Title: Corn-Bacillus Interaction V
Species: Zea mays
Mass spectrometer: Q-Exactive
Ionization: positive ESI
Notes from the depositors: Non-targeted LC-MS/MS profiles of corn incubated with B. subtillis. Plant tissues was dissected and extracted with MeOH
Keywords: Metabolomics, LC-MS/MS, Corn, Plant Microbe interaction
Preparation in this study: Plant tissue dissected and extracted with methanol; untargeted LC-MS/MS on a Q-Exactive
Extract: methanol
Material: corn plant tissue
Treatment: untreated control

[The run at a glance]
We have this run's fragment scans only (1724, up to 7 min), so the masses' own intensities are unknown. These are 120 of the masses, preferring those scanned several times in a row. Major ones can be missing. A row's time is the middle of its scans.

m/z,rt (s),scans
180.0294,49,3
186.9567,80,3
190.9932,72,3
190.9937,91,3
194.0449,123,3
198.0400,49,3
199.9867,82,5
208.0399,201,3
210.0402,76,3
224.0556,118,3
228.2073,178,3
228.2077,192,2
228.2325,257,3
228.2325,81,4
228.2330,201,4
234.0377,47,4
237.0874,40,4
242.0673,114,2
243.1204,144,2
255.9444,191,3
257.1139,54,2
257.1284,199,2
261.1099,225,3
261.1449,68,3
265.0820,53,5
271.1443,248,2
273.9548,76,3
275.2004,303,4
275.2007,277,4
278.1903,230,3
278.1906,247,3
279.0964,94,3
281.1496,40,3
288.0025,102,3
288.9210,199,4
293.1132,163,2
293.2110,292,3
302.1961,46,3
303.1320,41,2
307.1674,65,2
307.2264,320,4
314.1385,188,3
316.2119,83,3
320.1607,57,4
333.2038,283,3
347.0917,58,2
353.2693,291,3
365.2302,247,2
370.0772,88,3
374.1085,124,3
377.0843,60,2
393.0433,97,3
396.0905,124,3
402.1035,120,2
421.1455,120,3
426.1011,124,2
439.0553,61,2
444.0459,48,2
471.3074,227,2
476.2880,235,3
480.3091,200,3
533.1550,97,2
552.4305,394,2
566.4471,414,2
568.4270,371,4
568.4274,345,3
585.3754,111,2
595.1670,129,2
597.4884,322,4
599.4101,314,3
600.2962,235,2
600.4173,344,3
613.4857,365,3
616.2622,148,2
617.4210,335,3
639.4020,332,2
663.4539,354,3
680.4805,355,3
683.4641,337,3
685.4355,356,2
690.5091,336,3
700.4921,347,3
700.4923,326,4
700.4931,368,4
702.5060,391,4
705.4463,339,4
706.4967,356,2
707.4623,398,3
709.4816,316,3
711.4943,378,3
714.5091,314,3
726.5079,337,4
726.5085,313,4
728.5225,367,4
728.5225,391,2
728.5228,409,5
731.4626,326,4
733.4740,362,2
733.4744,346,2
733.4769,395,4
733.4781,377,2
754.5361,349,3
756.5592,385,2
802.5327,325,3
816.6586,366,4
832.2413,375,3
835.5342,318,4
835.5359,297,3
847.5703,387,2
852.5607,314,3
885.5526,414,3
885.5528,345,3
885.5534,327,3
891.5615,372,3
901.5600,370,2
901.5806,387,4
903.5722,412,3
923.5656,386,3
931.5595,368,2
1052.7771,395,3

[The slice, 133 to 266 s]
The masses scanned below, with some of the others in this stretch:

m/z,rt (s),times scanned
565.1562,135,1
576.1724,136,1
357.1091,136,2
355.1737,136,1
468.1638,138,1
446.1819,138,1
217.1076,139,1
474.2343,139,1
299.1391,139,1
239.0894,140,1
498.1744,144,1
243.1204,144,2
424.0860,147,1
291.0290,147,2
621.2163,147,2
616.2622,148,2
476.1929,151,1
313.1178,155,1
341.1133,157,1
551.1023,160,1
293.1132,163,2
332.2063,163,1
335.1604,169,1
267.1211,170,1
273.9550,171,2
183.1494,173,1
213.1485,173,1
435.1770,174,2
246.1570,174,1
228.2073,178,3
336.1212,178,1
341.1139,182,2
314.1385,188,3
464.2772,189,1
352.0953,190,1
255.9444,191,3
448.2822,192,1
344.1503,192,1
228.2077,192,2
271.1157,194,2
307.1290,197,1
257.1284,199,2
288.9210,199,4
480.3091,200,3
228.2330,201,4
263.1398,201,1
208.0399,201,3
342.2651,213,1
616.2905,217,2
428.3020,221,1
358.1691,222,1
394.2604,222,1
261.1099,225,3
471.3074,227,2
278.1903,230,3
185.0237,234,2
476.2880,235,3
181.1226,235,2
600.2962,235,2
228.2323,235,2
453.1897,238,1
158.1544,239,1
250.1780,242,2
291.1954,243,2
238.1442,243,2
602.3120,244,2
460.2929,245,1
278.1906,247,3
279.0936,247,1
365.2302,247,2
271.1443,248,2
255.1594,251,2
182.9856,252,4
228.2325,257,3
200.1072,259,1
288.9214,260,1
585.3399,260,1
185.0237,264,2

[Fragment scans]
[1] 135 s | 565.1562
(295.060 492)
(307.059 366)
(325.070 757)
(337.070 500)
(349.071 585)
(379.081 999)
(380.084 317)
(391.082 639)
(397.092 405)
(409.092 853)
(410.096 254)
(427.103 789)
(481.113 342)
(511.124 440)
The ion is C26H29O14+. Likely class: Flavonoids.
Peak formulas, by exact mass:
m/z 295.060 C17H11O5+
m/z 307.059 C18H11O5+
m/z 325.070 C18H13O6+
m/z 337.070 C19H13O6+
m/z 397.092 C21H17O8+ (loss of C5H12O6)
m/z 427.103 C22H19O9+ (loss of C4H10O5)
m/z 481.113 C25H21O10+
m/z 511.124 C26H23O11+ (loss of 3 H2O)

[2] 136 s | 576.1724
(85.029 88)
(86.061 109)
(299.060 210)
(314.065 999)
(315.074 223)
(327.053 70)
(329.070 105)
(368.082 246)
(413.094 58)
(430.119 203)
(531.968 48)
Best ion formula, uncertain: C27H30NO13+. This scan alone may not settle the call.
Peak formulas, by exact mass:
m/z 85.029 C4H5O2+
m/z 86.061 C4H8NO+
m/z 299.060 C9H15O11+
m/z 314.065 C16H12NO6+
m/z 315.074 C16H13NO6+•
m/z 329.070 C10H17O12+
m/z 368.082 C12H18NO12+

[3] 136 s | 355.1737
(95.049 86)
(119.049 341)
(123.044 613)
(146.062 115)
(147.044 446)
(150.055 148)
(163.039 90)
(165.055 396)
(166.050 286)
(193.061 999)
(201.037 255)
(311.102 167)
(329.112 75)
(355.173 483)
Reads as calcium adduct ion (CaC16H31N2O2S+).

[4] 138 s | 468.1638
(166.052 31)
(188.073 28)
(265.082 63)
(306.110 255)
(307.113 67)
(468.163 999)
Best ion formula, uncertain: C23H27NNaO8+. This scan alone may not settle the call.
Peak formulas, by exact mass:
m/z 265.082 C15H14NaO3+
m/z 306.110 C17H17NNaO3+ (loss of C6H10O5)
m/z 468.163 precursor

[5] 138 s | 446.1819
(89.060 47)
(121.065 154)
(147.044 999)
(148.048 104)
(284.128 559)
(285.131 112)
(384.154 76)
[M+H]+ of C23H27NO8; a weak lead is O=C(C=Cc1ccc(OC2OC(CO)C(O)C(O)C2O)cc1)NCCc1ccc(O)cc1 or something close to it. Likely class: Organooxygen compounds.
Peak formulas, by exact mass:
m/z 89.060 C4H9O2+
m/z 121.065 C8H9O+
m/z 147.044 C9H7O2+
m/z 284.128 C17H18NO3+ (loss of C6H10O5)

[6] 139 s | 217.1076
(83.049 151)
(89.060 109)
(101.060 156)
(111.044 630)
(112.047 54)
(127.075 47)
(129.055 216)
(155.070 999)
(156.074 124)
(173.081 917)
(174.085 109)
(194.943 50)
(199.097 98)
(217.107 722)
[M+H]+ of C10H16O5; best candidate, uncertain: Lactone G (AA-DEG), O=C1CCCCC(=O)OCCOCCO1.
Structure candidates for C10H16O5 [M+H]+, most likely first:
Lactone G (AA-DEG), O=C1CCCCC(=O)OCCOCCO1 (63%)
none of these (37%)
Peak formulas, by exact mass:
m/z 83.049 C5H7O+ (loss of C5H10O4)
m/z 89.060 C4H9O2+ (loss of C6H8O3)
m/z 101.060 C5H9O2+ (loss of C5H8O3)
m/z 111.044 C6H7O2+ (loss of C4H10O3)
m/z 127.075 C7H11O2+ (loss of C3H6O3)
m/z 129.055 C6H9O3+ (loss of C4H8O2)
m/z 155.070 C8H11O3+ (loss of C2H6O2)
m/z 173.081 C8H13O4+ (loss of C2H4O)
m/z 199.097 C10H15O4+ (loss of H2O)
m/z 217.107 precursor

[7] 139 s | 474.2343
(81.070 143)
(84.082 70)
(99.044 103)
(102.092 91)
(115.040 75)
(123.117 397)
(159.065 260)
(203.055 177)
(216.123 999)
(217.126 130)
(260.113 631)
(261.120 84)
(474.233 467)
Best ion formula, uncertain: C22H36NO10+.
Peak formulas, by exact mass:
m/z 81.070 C6H9+
m/z 84.082 C5H10N+
m/z 99.044 C5H7O2+
m/z 102.092 C5H12NO+
m/z 123.117 C9H15+
m/z 159.065 C7H11O4+
m/z 203.055 C8H11O6+
m/z 216.123 C10H18NO4+
m/z 260.113 C11H18NO6+
m/z 474.233 precursor

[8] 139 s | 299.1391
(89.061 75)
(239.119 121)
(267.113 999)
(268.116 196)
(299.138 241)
Best ion formula, uncertain: C12H24N2NaO3S+. Another ion of the same compound would help confirm this.
Peak formulas, by exact mass:
m/z 239.119 C10H20N2NaOS+ (loss of C2H4O2)
m/z 267.113 C11H20N2NaO2S+ (loss of CH4O)
m/z 299.138 precursor

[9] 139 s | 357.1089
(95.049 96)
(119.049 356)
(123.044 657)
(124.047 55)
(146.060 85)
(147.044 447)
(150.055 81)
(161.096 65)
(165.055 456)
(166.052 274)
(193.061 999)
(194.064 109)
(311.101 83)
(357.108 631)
Likely formula C18H16N2O6 ([M+H]+, ion C18H17N2O6+). Likely class: Carboxylic acids and derivatives.
Peak formulas, by exact mass:
m/z 95.049 C6H7O+
m/z 119.049 C8H7O+
m/z 123.044 C7H7O2+
m/z 146.060 C9H8NO+
m/z 147.044 C9H7O2+
m/z 150.055 C8H8NO2+
m/z 161.096 C11H13O+ (loss of C7H4N2O5)
m/z 165.055 C9H9O3+ (loss of C9H8N2O3)
m/z 166.052 C11H6N2+•
m/z 193.061 C9H9N2O3+ (loss of C9H8O3)
m/z 311.101 C17H15N2O4+ (loss of CH2O2)
m/z 357.108 precursor

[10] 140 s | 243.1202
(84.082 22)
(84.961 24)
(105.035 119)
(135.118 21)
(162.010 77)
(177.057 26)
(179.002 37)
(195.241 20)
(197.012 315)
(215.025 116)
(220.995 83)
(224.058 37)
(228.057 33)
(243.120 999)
Not annotated.

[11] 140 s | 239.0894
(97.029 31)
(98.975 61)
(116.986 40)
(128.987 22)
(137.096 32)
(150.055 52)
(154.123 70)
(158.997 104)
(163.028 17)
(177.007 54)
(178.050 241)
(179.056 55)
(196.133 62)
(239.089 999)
Comes out with scan 6, and together they fit one molecule, C10H16O5, as [M+H]+ there and [M+Na]+ here. The ion is then C10H16NaO5+.

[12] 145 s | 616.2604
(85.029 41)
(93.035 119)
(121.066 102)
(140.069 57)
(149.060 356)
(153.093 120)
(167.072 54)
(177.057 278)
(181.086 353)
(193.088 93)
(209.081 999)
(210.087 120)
The ion is C28H42NO14+.
Peak formulas, by exact mass:
m/z 85.029 C4H5O2+
m/z 93.035 C6H5O+
m/z 121.066 C8H9O+
m/z 149.060 C9H9O2+
m/z 177.057 C13H7N+•
m/z 181.086 C10H13O3+
m/z 209.081 C11H13O4+

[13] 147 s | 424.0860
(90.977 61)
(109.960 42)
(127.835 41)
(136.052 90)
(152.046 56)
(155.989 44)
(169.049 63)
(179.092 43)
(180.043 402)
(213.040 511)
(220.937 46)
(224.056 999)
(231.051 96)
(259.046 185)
Likely formula C16H19NO11 ([M+Na]+, ion C16H19NNaO11+). Another ion of the same compound would help confirm this.
Peak formulas, by exact mass:
m/z 152.046 C9H7NNa+
m/z 169.049 C8H9O4+
m/z 179.092 C7H15O5+
m/z 180.043 C10H7NNaO+
m/z 213.040 C9H9O6+
m/z 224.056 C10H10NO5+
m/z 231.051 C9H11O7+ (loss of C7H8NNaO4)
m/z 259.046 C10H11O8+ (loss of C6H8NNaO3)

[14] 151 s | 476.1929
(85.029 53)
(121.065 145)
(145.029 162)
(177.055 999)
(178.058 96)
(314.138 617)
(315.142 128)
Likely formula C24H29NO9 ([M+H]+, ion C24H30NO9+).
Structure candidates for C24H29NO9 [M+H]+, most likely first:
COc1cc(C=CC(=O)NCCc2ccc(O)cc2)ccc1OC1OC(CO)C(O)C(O)C1O (47%)
N-feruloyl tyramine-4-O-glucoside, COc1cc(C=CC(=O)NCCc2ccc(OC3OC(CO)C(O)C(O)C3O)cc2)ccc1O (30%)
none of these (23%)
Peak formulas, by exact mass:
m/z 85.029 C4H5O2+
m/z 121.065 C8H9O+
m/z 145.029 C9H5O2+
m/z 177.055 C10H9O3+
m/z 314.138 C18H20NO4+ (loss of C6H10O5)

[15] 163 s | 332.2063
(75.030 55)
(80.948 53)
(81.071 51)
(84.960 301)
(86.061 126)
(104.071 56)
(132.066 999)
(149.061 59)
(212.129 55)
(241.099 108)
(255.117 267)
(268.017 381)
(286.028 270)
Fragments with one fitting formula: 132.066 C5H10NO3+, 104.071 C4H10NO2+, 86.061 C4H8NO+, 81.071 C6H9+.

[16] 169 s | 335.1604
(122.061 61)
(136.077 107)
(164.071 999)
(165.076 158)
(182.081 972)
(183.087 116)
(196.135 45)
The ion is C17H23N2O5+.
Structure candidates for C17H22N2O5 [M+H]+, most likely first:
CC(=O)c1c(C)[nH]c(C(=O)N2CC3COCCC3(C(=O)O)C2)c1C (34%)
none of these (66%)
Peak formulas, by exact mass:
m/z 122.061 C7H8NO+
m/z 136.077 C8H10NO+ (loss of C9H13NO4)
m/z 164.071 C9H10NO2+ (loss of C8H13NO3)
m/z 182.081 C9H12NO3+ (loss of C8H11NO2)

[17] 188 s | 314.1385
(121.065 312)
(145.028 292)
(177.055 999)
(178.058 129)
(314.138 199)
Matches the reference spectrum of feruloyltyramine. Formula C18H19NO4, ion [M+H]+, structure c1c(C=CC(=O)NCCc2ccc(O)cc2)ccc(O)c1OC. No standard was run, so an isomer is possible. (Phenols).
Peak formulas, by exact mass:
m/z 121.065 C8H9O+ (*CCc1ccc(O)cc1)
m/z 145.028 C9H5O2+ (loss of C9H15NO2)
m/z 177.055 C10H9O3+ feruloyl acylium
m/z 314.138 precursor

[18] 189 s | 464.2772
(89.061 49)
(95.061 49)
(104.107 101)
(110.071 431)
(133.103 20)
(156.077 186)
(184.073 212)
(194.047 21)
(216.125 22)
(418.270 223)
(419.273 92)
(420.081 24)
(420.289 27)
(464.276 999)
Level 3: LPC 14:2 | C22H42NO7P | [M+H]+.
Peak formulas, by exact mass:
m/z 89.061 C4H9O2+
m/z 104.107 C5H14NO+
m/z 184.073 C5H15NO4P+
m/z 418.270 C21H41NO5P+ (loss of CH2O2)
m/z 420.289 C21H43NO5P+ (loss of CO2)
m/z 464.276 precursor

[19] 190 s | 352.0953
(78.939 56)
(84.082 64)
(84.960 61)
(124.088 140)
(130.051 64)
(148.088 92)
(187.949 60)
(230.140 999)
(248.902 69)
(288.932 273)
Appears at about the same time as scan 17, and together they fit one molecule, C18H19NO4, as [M+H]+ there and [M+K]+ here. The ion is then C18H19KNO4+.

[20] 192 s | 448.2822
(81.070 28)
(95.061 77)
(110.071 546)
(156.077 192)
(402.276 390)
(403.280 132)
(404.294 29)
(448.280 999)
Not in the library, but it fragments like *NC(Cc1ncc[nH]1)C(=O)O with * = one 18:3 acyl chain offset by +31.9898 = +O2. Ion C24H38N3O5+, neutral C24H37N3O5. The link is tentative.
Peak formulas, by exact mass:
m/z 95.061 C5H7N2+
m/z 110.071 C5H8N3+
m/z 156.077 C6H10N3O2+
m/z 402.276 C23H36N3O3+ (loss of CH2O2)
m/z 448.280 precursor

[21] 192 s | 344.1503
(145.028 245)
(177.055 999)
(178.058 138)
The ion is C19H22NO5+. Likely class: Cinnamic acids and derivatives.
Peak formulas, by exact mass:
m/z 145.028 C9H5O2+ (loss of C10H17NO3)
m/z 177.055 C10H9O3+ (loss of C9H13NO2)

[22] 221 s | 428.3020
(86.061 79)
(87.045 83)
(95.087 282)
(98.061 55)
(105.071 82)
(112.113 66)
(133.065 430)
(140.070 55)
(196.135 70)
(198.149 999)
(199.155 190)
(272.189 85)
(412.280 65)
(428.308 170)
Fragments with one fitting formula: 112.113 C7H14N+, 105.071 C8H9+, 98.061 C5H8NO+, 95.087 C7H11+, 87.045 C4H7O2+, 86.061 C4H8NO+.

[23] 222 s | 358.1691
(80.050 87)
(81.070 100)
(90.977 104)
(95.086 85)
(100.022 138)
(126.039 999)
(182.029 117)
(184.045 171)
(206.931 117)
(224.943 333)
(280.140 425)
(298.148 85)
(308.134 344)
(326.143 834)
Mass differences fit CH4O to 326.143. Fragments with one fitting formula: 95.086 C7H11+, 81.070 C6H9+, 80.050 C5H6N+.

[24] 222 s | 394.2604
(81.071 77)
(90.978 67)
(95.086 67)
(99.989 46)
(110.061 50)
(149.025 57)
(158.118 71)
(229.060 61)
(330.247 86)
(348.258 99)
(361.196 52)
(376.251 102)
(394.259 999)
The ion is C22H36NO5+. This scan alone may not settle the call.

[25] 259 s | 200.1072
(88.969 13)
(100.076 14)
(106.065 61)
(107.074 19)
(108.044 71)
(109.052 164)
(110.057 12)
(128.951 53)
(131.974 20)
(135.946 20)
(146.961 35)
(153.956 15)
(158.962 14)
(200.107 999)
Likely formula C13H13NO ([M+H]+, ion C13H14NO+). This scan alone may not settle the call.
Peak formulas, by exact mass:
m/z 100.076 C5H10NO+ (loss of C8H4)
m/z 106.065 C7H8N+ (loss of C6H6O)
m/z 107.074 C7H9N+•
m/z 108.044 C6H6NO+ (loss of C7H8)
m/z 109.052 C6H7NO+•
m/z 200.107 precursor

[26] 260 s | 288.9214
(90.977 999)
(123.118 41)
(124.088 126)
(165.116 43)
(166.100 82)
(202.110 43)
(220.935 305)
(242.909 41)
Reads as inorganic or metal-containing ion.

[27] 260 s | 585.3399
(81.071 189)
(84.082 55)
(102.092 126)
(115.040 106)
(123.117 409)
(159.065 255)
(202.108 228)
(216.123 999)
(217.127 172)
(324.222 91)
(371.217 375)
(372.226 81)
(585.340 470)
Best ion formula, uncertain: C29H49N2O10+.
Peak formulas, by exact mass:
m/z 81.071 C6H9+
m/z 84.082 C5H10N+
m/z 102.092 C5H12NO+
m/z 123.117 C9H15+
m/z 159.065 C7H11O4+
m/z 202.108 C9H16NO4+
m/z 216.123 C10H18NO4+
m/z 371.217 C18H31N2O6+
m/z 585.340 precursor

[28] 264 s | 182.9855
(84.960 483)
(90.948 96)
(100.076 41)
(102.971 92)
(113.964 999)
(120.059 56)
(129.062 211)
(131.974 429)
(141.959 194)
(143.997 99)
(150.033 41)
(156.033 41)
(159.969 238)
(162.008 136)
Reads as inorganic or metal-containing ion.

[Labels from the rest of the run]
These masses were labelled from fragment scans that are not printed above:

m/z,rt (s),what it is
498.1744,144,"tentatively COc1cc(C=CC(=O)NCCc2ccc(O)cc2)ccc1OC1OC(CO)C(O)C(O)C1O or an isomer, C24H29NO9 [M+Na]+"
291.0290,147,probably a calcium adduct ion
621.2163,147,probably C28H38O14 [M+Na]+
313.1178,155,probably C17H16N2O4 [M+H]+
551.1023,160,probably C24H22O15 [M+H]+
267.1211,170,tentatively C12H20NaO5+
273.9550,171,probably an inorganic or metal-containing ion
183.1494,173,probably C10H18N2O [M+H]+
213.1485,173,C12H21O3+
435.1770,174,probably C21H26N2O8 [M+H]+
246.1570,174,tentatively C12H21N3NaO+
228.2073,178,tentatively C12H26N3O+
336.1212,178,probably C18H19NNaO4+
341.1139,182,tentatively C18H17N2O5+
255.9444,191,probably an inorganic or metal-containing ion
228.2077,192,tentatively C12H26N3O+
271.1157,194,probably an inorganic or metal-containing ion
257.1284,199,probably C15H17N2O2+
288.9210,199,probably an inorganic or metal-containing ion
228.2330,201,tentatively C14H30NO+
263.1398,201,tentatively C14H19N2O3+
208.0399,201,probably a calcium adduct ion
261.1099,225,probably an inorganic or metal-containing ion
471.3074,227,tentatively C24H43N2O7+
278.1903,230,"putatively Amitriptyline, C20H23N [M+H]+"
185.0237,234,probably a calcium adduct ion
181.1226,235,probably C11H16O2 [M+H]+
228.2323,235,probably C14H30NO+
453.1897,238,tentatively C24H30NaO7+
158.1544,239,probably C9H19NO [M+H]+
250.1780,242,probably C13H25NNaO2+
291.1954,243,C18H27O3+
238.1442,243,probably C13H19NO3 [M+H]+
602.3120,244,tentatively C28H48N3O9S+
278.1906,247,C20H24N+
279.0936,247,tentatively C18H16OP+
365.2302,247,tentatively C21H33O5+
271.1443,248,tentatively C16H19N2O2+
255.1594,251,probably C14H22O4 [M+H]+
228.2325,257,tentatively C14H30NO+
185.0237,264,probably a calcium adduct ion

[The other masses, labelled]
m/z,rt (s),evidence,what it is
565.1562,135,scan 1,C26H29O14+
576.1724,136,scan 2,tentatively C27H30NO13+
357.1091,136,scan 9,probably C18H16N2O6 [M+H]+
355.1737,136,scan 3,probably a calcium adduct ion
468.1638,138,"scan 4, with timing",probably [M+Na]+ of the molecule that gives 446.1819 (C23H27NO8)
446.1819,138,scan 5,"tentatively O=C(C=Cc1ccc(OC2OC(CO)C(O)C(O)C2O)cc1)NCCc1ccc(O)cc1 or an isomer, C23H27NO8 [M+H]+"
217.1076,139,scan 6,"tentatively Lactone G (AA-DEG), C10H16O5 [M+H]+, usually a lab contaminant"
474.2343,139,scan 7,tentatively C22H36NO10+
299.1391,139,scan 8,tentatively C12H24N2NaO3S+
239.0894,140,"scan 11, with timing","probably [M+Na]+ of the molecule that gives 217.1076 (tentatively Lactone G (AA-DEG)), usually a lab contaminant"
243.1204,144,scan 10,unlabelled
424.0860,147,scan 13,probably C16H19NO11 [M+Na]+
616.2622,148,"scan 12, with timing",probably [M+NH4]+ of the molecule that gives 621.2163 (C28H38O14)
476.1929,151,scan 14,probably C24H29NO9 [M+H]+
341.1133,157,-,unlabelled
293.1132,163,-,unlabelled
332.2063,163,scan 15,unlabelled
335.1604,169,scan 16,C17H23N2O5+
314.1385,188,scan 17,"putatively feruloyltyramine, C18H19NO4 [M+H]+"
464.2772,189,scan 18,"LPC 14:2, C22H42NO7P [M+H]+"
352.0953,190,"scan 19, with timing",probably [M+K]+ of the molecule that gives 314.1385 (putatively feruloyltyramine)
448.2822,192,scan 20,C24H38N3O5+
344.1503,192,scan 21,C19H22NO5+
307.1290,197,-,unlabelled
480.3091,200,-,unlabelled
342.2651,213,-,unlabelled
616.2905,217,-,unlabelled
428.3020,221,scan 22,unlabelled
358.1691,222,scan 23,unlabelled
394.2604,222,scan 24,probably C22H36NO5+
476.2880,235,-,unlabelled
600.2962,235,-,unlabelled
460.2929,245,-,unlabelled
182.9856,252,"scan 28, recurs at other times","probably an inorganic or metal-containing ion (perhaps background, or a peak's tail)"
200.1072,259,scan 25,probably C13H13NO [M+H]+
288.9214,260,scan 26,probably an inorganic or metal-containing ion
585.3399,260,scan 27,tentatively C29H49N2O10+

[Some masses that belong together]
- At 138 s, 2 masses probably come from one molecule, tentatively O=C(C=Cc1ccc(OC2OC(CO)C(O)C(O)C2O)cc1)NCCc1ccc(O)cc1 or an isomer (C23H27NO8): 446.1819 [M+H]+ and 468.1638 [M+Na]+.
- At 139 s, 2 masses probably come from one molecule, tentatively Lactone G (AA-DEG) (C10H16O5), usually a lab contaminant: 217.1076 [M+H]+ and 239.0894 [M+Na]+.
- At 147 s, 2 masses probably come from one molecule, C28H38O14: 621.2163 [M+Na]+ and 616.2622 [M+NH4]+.
- At 188 s, 2 masses probably come from one molecule, putatively feruloyltyramine (C18H19NO4): 314.1385 [M+H]+ and 352.0953 [M+K]+.